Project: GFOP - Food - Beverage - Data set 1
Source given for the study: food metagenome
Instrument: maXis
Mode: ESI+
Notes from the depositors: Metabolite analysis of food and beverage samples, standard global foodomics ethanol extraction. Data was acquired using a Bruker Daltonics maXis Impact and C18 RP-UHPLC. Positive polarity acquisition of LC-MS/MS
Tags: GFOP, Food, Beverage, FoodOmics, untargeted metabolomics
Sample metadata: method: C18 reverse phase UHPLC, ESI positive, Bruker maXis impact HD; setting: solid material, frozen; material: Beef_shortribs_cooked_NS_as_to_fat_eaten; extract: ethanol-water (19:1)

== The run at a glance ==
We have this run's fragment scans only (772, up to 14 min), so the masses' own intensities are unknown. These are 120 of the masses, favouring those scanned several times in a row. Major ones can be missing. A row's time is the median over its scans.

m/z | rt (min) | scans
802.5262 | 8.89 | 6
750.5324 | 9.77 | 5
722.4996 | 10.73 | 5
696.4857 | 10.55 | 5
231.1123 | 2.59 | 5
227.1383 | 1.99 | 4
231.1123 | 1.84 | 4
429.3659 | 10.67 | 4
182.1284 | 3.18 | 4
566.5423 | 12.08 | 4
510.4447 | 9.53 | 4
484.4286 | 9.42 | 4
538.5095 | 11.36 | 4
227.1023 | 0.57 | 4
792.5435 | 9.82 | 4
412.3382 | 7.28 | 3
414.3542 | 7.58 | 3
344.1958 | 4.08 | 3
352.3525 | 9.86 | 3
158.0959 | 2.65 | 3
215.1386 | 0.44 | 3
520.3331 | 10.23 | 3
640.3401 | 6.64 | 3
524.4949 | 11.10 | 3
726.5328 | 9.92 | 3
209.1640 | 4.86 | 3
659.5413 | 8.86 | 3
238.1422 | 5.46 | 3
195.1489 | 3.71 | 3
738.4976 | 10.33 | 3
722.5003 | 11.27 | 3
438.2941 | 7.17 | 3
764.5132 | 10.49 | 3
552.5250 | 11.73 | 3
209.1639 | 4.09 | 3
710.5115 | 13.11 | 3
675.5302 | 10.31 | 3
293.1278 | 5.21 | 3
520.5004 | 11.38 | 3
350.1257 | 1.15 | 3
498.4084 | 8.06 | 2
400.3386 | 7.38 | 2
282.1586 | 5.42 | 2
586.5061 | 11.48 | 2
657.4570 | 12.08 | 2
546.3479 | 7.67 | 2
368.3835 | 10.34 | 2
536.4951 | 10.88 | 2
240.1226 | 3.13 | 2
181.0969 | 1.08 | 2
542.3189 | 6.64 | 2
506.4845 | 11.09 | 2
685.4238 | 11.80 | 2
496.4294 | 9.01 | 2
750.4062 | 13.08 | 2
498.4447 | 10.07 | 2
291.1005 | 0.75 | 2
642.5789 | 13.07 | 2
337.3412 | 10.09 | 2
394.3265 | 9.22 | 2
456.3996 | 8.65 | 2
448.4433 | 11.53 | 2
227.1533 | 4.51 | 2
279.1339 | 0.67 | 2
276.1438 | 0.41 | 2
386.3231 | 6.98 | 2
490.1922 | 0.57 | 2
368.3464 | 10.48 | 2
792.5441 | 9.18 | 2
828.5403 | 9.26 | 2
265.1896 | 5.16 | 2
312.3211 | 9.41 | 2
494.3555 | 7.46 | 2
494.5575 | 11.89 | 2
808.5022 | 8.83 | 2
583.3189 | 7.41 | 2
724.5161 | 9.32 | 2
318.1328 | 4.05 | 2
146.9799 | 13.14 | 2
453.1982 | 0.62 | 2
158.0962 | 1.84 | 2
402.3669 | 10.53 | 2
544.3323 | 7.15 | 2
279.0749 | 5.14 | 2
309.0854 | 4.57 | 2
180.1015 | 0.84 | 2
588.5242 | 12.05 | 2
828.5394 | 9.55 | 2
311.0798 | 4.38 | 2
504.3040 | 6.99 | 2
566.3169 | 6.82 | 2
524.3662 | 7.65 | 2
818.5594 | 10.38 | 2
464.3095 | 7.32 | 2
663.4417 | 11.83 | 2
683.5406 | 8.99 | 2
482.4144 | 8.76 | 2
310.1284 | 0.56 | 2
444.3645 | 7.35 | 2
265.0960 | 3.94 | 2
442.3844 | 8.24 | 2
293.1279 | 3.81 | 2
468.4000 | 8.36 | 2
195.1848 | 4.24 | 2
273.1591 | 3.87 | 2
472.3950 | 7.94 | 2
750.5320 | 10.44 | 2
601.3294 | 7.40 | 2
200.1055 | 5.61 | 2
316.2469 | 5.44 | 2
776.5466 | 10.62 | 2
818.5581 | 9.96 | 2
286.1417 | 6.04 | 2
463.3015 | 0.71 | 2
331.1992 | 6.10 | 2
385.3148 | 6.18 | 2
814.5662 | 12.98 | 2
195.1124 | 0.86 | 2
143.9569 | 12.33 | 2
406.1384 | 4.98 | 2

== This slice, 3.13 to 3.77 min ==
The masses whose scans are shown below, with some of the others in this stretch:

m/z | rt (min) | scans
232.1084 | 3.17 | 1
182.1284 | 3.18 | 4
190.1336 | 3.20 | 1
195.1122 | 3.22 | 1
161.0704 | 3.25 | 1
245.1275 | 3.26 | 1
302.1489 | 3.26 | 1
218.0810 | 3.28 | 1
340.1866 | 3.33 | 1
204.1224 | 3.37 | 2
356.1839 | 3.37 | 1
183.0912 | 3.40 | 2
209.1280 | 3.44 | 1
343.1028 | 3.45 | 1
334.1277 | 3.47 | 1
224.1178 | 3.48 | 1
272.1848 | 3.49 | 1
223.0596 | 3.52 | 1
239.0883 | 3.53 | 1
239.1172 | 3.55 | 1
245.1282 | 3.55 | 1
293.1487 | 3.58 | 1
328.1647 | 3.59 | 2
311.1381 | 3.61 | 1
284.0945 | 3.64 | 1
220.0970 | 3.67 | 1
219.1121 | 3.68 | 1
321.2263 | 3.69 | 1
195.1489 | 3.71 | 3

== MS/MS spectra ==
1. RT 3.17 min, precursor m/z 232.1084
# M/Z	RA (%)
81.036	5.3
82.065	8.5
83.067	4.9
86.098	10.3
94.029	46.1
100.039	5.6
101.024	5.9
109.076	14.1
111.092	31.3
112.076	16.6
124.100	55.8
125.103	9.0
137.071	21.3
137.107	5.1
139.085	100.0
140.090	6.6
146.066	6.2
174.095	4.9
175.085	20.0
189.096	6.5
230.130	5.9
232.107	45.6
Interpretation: The ion is C12H14N3O2+. Estimated probability 0.98.
Annotated peaks:
  232.107: C12H14N3O2+ (precursor)
  175.085: C10H11N2O+
  139.085: C7H11N2O+
  137.071: C7H9N2O+
  112.076: C6H10NO+
  111.092: C6H11N2+
  109.076: C6H9N2+
  100.039: C4H6NO2+
  94.029: C5H4NO+
  82.065: C5H8N+

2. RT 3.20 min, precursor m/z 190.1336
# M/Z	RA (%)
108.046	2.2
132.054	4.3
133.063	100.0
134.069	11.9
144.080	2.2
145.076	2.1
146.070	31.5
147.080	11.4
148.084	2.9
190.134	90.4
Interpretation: Likely formula C11H15N3 ([M+H]+, ion C11H16N3+). Estimated probability 0.99.
Annotated peaks:
  190.134: C11H16N3+ (precursor)
  146.070: C8H8N3+
  132.054: C7H6N3+

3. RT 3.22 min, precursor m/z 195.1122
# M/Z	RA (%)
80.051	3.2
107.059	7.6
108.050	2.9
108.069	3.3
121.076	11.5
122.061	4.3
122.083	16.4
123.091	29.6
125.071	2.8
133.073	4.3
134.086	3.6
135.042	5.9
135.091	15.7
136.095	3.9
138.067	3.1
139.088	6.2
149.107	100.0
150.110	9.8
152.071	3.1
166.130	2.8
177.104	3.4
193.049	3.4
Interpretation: Likely formula C10H14N2O2 ([M+H]+, ion C10H15N2O2+). Estimated probability 0.95. Class: Diazines.
Annotated peaks:
  149.107: C9H13N2+
  139.088: C7H11N2O+
  135.091: C8H11N2+
  135.042: C8H7O2+
  123.091: C7H11N2+
  122.061: C7H8NO+
  121.076: C7H9N2+
  107.059: C6H7N2+
Structure candidates for C10H14N2O2 [M+H]+, most likely first:
  4-(5,6-dimethylpyrazin-2-yl)butanoic acid, Cc1ncc(CCCC(=O)O)nc1C (0.10)
  Cc1cnc(C)c(CCCC(=O)O)n1 (in silico) (0.07)
  Cc1cnc(CCCC(=O)O)c(C)n1 (in silico) (0.04)
  something else (0.79)

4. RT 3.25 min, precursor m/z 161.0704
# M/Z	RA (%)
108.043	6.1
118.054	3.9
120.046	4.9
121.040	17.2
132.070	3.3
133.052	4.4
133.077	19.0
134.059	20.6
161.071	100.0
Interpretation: Likely formula C9H8N2O ([M+H]+, ion C9H9N2O+). Estimated probability 0.97.
Annotated peaks:
  161.071: C9H9N2O+ (precursor)
  134.059: C8H8NO+
  133.077: C8H9N2+
  121.040: C6H5N2O+
  120.046: C7H6NO+
  108.043: C6H6NO+
Structure candidates for C9H8N2O [M+H]+, most likely first:
  3-methylquinoxalin-6-ol, Cc1cnc2ccc(O)cc2n1 (0.11)
  2-methylquinoxalin-6-ol, Cc1cnc2cc(O)ccc2n1 (0.08)
  4-(Imidazol-1-yl)phenol, Oc1ccc(-n2ccnc2)cc1 (0.06)
  something else (0.75)

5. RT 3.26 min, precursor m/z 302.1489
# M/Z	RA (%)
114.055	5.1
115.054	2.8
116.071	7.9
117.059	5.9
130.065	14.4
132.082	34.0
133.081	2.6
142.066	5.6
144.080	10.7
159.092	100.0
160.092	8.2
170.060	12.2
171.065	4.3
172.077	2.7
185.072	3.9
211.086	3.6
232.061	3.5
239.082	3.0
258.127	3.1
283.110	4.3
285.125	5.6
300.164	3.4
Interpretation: Likely trp-pro, NC(Cc1c[nH]c2ccccc12)C(=O)N1CCCC1C(=O)O or a close isomer (C16H19N3O3, [M+H]+). Estimated probability 0.82. Class: Carboxylic acids and derivatives.
Annotated peaks:
  285.125: C16H17N2O3+
  170.060: C11H8NO+
  159.092: C10H11N2+
  144.080: C10H10N+
  142.066: C10H8N+
  132.082: C9H10N+
  130.065: C9H8N+
  116.071: C5H10NO2+
  114.055: C5H8NO2+

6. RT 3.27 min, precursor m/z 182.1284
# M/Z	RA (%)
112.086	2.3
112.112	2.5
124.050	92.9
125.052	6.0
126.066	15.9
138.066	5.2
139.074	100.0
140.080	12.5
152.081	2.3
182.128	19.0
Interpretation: Likely formula C9H15N3O ([M+H]+, ion C9H16N3O+). This scan alone may not settle the call. Estimated probability 0.91.
Annotated peaks:
  182.128: C9H16N3O+ (precursor)
  138.066: C6H8N3O+
  126.066: C5H8N3O+
  124.050: C5H6N3O+

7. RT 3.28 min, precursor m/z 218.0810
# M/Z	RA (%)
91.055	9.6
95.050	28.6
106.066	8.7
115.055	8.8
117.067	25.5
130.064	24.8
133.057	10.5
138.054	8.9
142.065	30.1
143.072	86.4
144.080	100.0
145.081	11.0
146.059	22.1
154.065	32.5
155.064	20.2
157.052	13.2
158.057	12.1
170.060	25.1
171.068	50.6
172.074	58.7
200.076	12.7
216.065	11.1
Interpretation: Likely formula C12H11NO3 ([M+H]+, ion C12H12NO3+). Estimated probability 0.94.
Annotated peaks:
  172.074: C11H10NO+
  170.060: C11H8NO+
  154.065: C11H8N+
  146.059: C9H8NO+
  144.080: C10H10N+
  142.065: C10H8N+
  138.054: C7H8NO2+
  130.064: C9H8N+
  115.055: C9H7+
  106.066: C7H8N+
  95.050: C6H7O+
  91.055: C7H7+

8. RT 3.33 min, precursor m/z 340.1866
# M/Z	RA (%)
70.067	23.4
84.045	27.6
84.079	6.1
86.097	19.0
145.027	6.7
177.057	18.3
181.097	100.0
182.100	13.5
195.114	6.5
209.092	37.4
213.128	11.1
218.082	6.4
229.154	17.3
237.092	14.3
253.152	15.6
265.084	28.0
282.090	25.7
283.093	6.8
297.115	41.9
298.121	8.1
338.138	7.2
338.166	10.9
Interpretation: Likely formula C16H25N3O5 ([M+H]+, ion C16H26N3O5+). This scan alone may not settle the call. Estimated probability 0.86.
Annotated peaks:
  253.152: C13H21N2O3+
  229.154: C11H21N2O3+
  213.128: C15H17O+
  209.092: C10H13N2O3+
  195.114: C15H15+
  181.097: C9H13N2O2+
  145.027: C9H5O2+
  86.097: C5H12N+
  84.079: C5H10N+
  84.045: C4H6NO+
  70.067: C4H8N+

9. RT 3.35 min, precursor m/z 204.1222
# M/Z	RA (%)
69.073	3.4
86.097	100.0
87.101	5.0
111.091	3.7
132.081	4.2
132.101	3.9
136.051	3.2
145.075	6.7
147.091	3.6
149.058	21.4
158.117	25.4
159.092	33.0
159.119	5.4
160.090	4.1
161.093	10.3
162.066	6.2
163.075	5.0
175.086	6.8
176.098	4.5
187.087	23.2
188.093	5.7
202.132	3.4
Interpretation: The ion is C9H18NO4+. Estimated probability 0.99. Class: Carboxylic acids and derivatives.
Annotated peaks:
  158.117: C8H16NO2+
  132.081: C9H10N+
  86.097: C5H12N+

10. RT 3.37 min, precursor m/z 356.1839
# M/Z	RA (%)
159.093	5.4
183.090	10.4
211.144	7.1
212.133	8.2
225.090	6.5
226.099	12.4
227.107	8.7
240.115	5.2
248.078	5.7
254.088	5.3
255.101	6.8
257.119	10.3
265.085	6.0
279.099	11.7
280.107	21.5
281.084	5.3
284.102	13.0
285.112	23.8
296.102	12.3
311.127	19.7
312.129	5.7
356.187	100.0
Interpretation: The ion is C21H26NO4+. Estimated probability 1.00.
Annotated peaks:
  356.187: C21H26NO4+ (precursor)
  311.127: C19H19O4+
  285.112: C17H17O4+
  279.099: C18H15O3+
  255.101: C16H15O3+
  227.107: C15H15O2+
  225.090: C15H13O2+

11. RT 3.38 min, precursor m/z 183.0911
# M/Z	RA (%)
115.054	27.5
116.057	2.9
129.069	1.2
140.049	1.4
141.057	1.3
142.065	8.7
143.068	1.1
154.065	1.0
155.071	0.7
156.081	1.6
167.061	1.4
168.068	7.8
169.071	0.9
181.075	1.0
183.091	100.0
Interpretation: C12H10N2, seen as [M+H]+. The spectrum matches Harman, c1cccc2[nH]c3c(C)nccc3c12 (MSI level 2). Compound class: Alkaloids and derivatives / Harmala alkaloids.
Annotated peaks:
  183.091: C12H11N2+ (precursor)
  167.061: C11H7N2+
  156.081: C11H10N+
  154.065: C11H8N+
  142.065: C10H8N+
  140.049: C10H6N+
  129.069: C10H9+
  115.054: C9H7+

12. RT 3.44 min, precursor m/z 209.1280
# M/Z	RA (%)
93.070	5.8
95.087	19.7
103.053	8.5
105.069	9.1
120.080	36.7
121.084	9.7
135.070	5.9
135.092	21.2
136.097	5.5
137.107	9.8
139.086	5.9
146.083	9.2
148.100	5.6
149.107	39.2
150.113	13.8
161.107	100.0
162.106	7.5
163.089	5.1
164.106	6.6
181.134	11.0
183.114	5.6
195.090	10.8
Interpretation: The ion is C11H17N2O2+. Estimated probability 0.91.
Annotated peaks:
  181.134: C10H17N2O+
  164.106: C10H14NO+
  161.107: C10H13N2+
  149.107: C9H13N2+
  139.086: C7H11N2O+
  137.107: C8H13N2+
  135.092: C8H11N2+
  120.080: C8H10N+
  105.069: C8H9+
  103.053: C8H7+
  95.087: C7H11+
  93.070: C7H9+

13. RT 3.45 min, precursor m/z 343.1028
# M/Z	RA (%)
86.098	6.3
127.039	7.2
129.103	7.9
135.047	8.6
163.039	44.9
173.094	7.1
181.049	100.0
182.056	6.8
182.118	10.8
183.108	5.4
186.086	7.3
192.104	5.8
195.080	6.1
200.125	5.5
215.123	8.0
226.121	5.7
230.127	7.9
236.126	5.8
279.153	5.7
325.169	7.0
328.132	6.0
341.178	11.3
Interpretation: Likely formula C15H18O9 ([M+H]+, ion C15H19O9+). Estimated probability 0.90.
Annotated peaks:
  195.080: C14H11O+
  181.049: C9H9O4+
  173.094: C12H13O+
  163.039: C9H7O3+
  127.039: C6H7O3+
Structure candidates for C15H18O9 [M+H]+, most likely first:
  Caffeic acid hexoside, O=C(C=Cc1ccc(O)c(O)c1)OC1OC(CO)C(O)C(O)C1O (0.23)
  Caffeic acid 3-glucoside, O=C(O)C=Cc1ccc(O)c(OC2OC(CO)C(O)C(O)C2O)c1 (0.05)
  something else (0.72)

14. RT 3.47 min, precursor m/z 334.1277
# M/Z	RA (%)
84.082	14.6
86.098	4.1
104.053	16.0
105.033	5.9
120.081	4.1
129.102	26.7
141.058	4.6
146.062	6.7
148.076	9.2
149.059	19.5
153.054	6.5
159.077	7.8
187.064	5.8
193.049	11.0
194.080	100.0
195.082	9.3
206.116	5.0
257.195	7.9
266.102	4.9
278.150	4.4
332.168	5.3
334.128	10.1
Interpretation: Likely formula C17H19NO6 ([M+H]+, ion C17H20NO6+). This scan alone may not settle the call. Estimated probability 0.84.
Annotated peaks:
  334.128: C17H20NO6+ (precursor)
  266.102: C13H16NO5+
  206.116: C12H16NO2+
  194.080: C10H12NO3+
  193.049: C10H9O4+
  153.054: C8H9O3+
  149.059: C9H9O2+
  148.076: C9H10NO+
  120.081: C8H10N+
  105.033: C7H5O+
  84.082: C5H10N+

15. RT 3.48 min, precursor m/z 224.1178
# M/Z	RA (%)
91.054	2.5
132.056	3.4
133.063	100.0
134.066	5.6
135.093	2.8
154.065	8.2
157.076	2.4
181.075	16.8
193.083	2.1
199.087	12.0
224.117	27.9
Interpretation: The ion is C14H14N3+. Estimated probability 0.98.
Annotated peaks:
  224.117: C14H14N3+ (precursor)
  181.075: C12H9N2+
  154.065: C11H8N+

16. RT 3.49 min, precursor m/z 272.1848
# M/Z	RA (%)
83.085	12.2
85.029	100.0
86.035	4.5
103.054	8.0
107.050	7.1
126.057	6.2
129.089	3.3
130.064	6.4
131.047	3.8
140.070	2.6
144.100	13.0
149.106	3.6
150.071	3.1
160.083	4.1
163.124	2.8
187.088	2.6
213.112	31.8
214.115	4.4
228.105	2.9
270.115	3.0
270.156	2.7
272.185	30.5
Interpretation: Fragments are those of a acylcarnitine. Mass fits CAR 7:1, C14H25NO4, as [M+H]+.
Annotated peaks:
  272.185: C14H26NO4+ (precursor)
  213.112: C11H17O4+
  144.100: C7H14NO2+
  130.064: C9H8N+
  107.050: C7H7O+
  103.054: C8H7+
  85.029: C4H5O2+
  83.085: C6H11+

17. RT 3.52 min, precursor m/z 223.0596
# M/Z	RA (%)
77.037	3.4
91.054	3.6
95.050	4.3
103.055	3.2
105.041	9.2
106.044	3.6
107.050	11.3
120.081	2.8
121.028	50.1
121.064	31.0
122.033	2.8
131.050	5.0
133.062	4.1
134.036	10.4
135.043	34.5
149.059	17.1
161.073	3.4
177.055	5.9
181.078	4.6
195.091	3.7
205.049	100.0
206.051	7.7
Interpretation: Likely formula C11H10O5 ([M+H]+, ion C11H11O5+). Estimated probability 0.97.
Annotated peaks:
  205.049: C11H9O4+
  177.055: C10H9O3+
  149.059: C9H9O2+
  135.043: C8H7O2+
  131.050: C9H7O+
  121.064: C8H9O+
  121.028: C7H5O2+
  107.050: C7H7O+
  95.050: C6H7O+

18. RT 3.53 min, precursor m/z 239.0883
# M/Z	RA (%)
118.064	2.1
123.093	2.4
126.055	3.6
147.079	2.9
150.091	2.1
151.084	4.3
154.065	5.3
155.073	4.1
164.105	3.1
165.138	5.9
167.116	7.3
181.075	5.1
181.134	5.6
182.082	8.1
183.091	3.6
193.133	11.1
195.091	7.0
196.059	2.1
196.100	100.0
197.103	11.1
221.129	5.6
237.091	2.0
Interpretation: Best ion formula, uncertain: C10H16NaO5+. This ion alone may not settle the call. Much of the strong signal is not assigned to this ion.

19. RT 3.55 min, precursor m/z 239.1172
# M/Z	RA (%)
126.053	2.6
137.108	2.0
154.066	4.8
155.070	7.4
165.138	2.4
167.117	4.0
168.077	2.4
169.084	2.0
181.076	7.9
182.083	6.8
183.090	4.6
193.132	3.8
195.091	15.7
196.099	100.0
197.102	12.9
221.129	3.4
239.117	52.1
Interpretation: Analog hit: 2-Methoxyphenazine | COc1ccc2nc3ccccc3nc2c1 | [M+H]+ | delta +28.0313 | +C2H4. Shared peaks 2, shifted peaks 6. Formula C15H14N2O, [M+H]+. Treat the relationship as a lead only.
Annotated peaks:
  239.117: C15H15N2O+ (precursor)
  195.091: C13H11N2+
  183.090: C12H11N2+
  181.076: C12H9N2+

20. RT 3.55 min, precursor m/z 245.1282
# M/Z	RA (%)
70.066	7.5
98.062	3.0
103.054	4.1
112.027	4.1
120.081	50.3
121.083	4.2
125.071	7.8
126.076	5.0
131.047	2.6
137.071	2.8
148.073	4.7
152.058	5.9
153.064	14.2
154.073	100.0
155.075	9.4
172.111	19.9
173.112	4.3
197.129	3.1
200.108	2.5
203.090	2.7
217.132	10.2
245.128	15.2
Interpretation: The ion is C14H17N2O2+. Estimated probability 1.00. Class: Carboxylic acids and derivatives.
Annotated peaks:
  245.128: C14H17N2O2+ (precursor)
  217.132: C13H17N2O+
  172.111: C12H14N+
  153.064: C7H9N2O2+
  125.071: C6H9N2O+
  120.081: C8H10N+
  103.054: C8H7+
  70.066: C4H8N+

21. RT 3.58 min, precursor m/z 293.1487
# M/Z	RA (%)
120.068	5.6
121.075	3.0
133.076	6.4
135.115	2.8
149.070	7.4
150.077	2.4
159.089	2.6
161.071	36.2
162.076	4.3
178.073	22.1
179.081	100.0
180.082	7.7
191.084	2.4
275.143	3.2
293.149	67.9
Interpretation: Best ion formula, uncertain: C15H21N2O4+. Estimated probability 0.70.
Annotated peaks:
  293.149: C15H21N2O4+ (precursor)
  179.081: C9H11N2O2+
  161.071: C9H9N2O+
  149.070: C8H9N2O+
  133.076: C8H9N2+

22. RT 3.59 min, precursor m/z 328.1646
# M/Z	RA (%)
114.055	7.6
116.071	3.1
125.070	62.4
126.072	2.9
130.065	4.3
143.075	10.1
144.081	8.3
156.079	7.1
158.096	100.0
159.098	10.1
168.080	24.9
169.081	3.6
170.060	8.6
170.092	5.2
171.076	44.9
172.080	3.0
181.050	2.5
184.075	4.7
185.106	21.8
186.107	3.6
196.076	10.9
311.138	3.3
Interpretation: Likely formula C18H21N3O3 ([M+H]+, ion C18H22N3O3+). Estimated probability 1.00. Class: Harmala alkaloids.
Annotated peaks:
  196.076: C13H10NO+
  185.106: C12H13N2+
  171.076: C7H11N2O3+
  170.092: C7H12N3O2+
  170.060: C11H8NO+
  168.080: C12H10N+
  158.096: C11H12N+
  156.079: C11H10N+
  144.081: C10H10N+
  130.065: C9H8N+
  125.070: C6H9N2O+
  114.055: C5H8NO2+
Structure candidates for C18H21N3O3 [M+H]+, most likely first:
  CC1NC(C(=O)N2CCCC2C(=O)O)Cc2c1[nH]c1ccccc21 (in silico) (0.17)
  something else (0.83)

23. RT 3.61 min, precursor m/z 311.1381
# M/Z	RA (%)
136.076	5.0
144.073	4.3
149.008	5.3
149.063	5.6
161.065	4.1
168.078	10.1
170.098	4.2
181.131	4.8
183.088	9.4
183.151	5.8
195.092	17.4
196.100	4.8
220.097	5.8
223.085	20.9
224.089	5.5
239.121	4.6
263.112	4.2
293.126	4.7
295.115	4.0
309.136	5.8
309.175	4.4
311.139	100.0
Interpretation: Appears at about the same time as scan 22, and the two masses fit one molecule, C18H21N3O3, as [M+H]+ there and [M+H-NH3]+ here. The ion is then C18H19N2O3+.
Annotated peaks:
  311.139: C18H19N2O3+ (precursor)
  293.126: C18H17N2O2+
  223.085: C14H11N2O+
  220.097: C12H14NO3+
  195.092: C13H11N2+
  168.078: C12H10N+
  136.076: C8H10NO+

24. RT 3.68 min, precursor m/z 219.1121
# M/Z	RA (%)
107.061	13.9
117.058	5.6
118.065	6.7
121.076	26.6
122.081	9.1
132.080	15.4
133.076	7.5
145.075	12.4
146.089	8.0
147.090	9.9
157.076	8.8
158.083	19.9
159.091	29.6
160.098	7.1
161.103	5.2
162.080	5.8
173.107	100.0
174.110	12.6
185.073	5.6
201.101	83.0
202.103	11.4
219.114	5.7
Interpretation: Likely formula C12H14N2O2 ([M+H]+, ion C12H15N2O2+). Estimated probability 0.98.
Annotated peaks:
  219.114: C12H15N2O2+ (precursor)
  201.101: C12H13N2O+
  173.107: C11H13N2+
  159.091: C10H11N2+
  157.076: C10H9N2+
  147.090: C9H11N2+
  145.075: C9H9N2+
  133.076: C8H9N2+
  132.080: C9H10N+
  121.076: C7H9N2+
  118.065: C8H8N+
  107.061: C6H7N2+
Structure candidates for C12H14N2O2 [M+H]+, most likely first:
  [5-[(3,6-dimethylpyrazin-2-yl)methyl]furan-2-yl]methanol, Cc1cnc(C)c(Cc2ccc(CO)o2)n1 (0.06)
  [5-[(3,5-dimethylpyrazin-2-yl)methyl]furan-2-yl]methanol, Cc1cnc(Cc2ccc(CO)o2)c(C)n1 (0.05)
  something else (0.89)

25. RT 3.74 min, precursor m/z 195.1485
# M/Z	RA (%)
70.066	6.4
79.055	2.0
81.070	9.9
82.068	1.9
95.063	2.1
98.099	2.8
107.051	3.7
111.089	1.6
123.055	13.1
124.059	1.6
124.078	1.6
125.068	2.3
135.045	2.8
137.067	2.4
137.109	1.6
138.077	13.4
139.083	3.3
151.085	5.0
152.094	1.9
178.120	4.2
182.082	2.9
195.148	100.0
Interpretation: Best ion formula, uncertain: C11H19N2O+. Estimated probability 0.78.
Annotated peaks:
  195.148: C11H19N2O+ (precursor)
  178.120: C11H16NO+
  151.085: C8H11N2O+
  123.055: C6H7N2O+
  111.089: C6H11N2+
  81.070: C6H9+
  79.055: C6H7+
  70.066: C4H8N+

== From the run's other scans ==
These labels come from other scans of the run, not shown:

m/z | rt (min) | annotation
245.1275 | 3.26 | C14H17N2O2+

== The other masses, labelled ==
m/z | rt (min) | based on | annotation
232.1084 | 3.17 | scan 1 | C12H14N3O2+
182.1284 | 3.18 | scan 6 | probably C9H15N3O [M+H]+
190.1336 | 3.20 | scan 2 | probably C11H15N3 [M+H]+
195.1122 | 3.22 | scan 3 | probably C10H14N2O2 [M+H]+
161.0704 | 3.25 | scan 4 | probably C9H8N2O [M+H]+
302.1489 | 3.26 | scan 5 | likely trp-pro or an isomer, C16H19N3O3 [M+H]+
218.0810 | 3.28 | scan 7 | probably C12H11NO3 [M+H]+
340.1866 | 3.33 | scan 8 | probably C16H25N3O5 [M+H]+
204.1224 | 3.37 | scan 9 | C9H18NO4+
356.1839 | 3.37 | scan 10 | C21H26NO4+
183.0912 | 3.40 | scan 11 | putatively Harman, C12H10N2 [M+H]+
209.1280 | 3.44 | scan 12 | C11H17N2O2+
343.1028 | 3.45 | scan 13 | probably C15H18O9 [M+H]+
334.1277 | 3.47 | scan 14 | probably C17H19NO6 [M+H]+
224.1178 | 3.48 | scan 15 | C14H14N3+
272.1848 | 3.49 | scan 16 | CAR 7:1, C14H25NO4 [M+H]+
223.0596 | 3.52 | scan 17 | probably C11H10O5 [M+H]+
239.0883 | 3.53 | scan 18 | tentatively C10H16NaO5+ (the spectrum may be mixed)
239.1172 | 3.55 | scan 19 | probably C15H14N2O [M+H]+
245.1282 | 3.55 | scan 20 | C14H17N2O2+
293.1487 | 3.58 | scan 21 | tentatively C15H21N2O4+
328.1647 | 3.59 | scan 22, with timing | probably [M+NH4]+ of the molecule that gives 311.1381 (C18H18N2O3)
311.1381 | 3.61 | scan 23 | probably C18H18N2O3 [M+H]+
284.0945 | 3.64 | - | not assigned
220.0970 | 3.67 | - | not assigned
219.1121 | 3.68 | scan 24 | probably C12H14N2O2 [M+H]+
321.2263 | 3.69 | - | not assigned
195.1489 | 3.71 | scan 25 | tentatively C11H19N2O+

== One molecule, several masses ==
- At 3.61 min, 2 masses probably come from one molecule, C18H18N2O3: 311.1381 [M+H]+ and 328.1647 [M+NH4]+.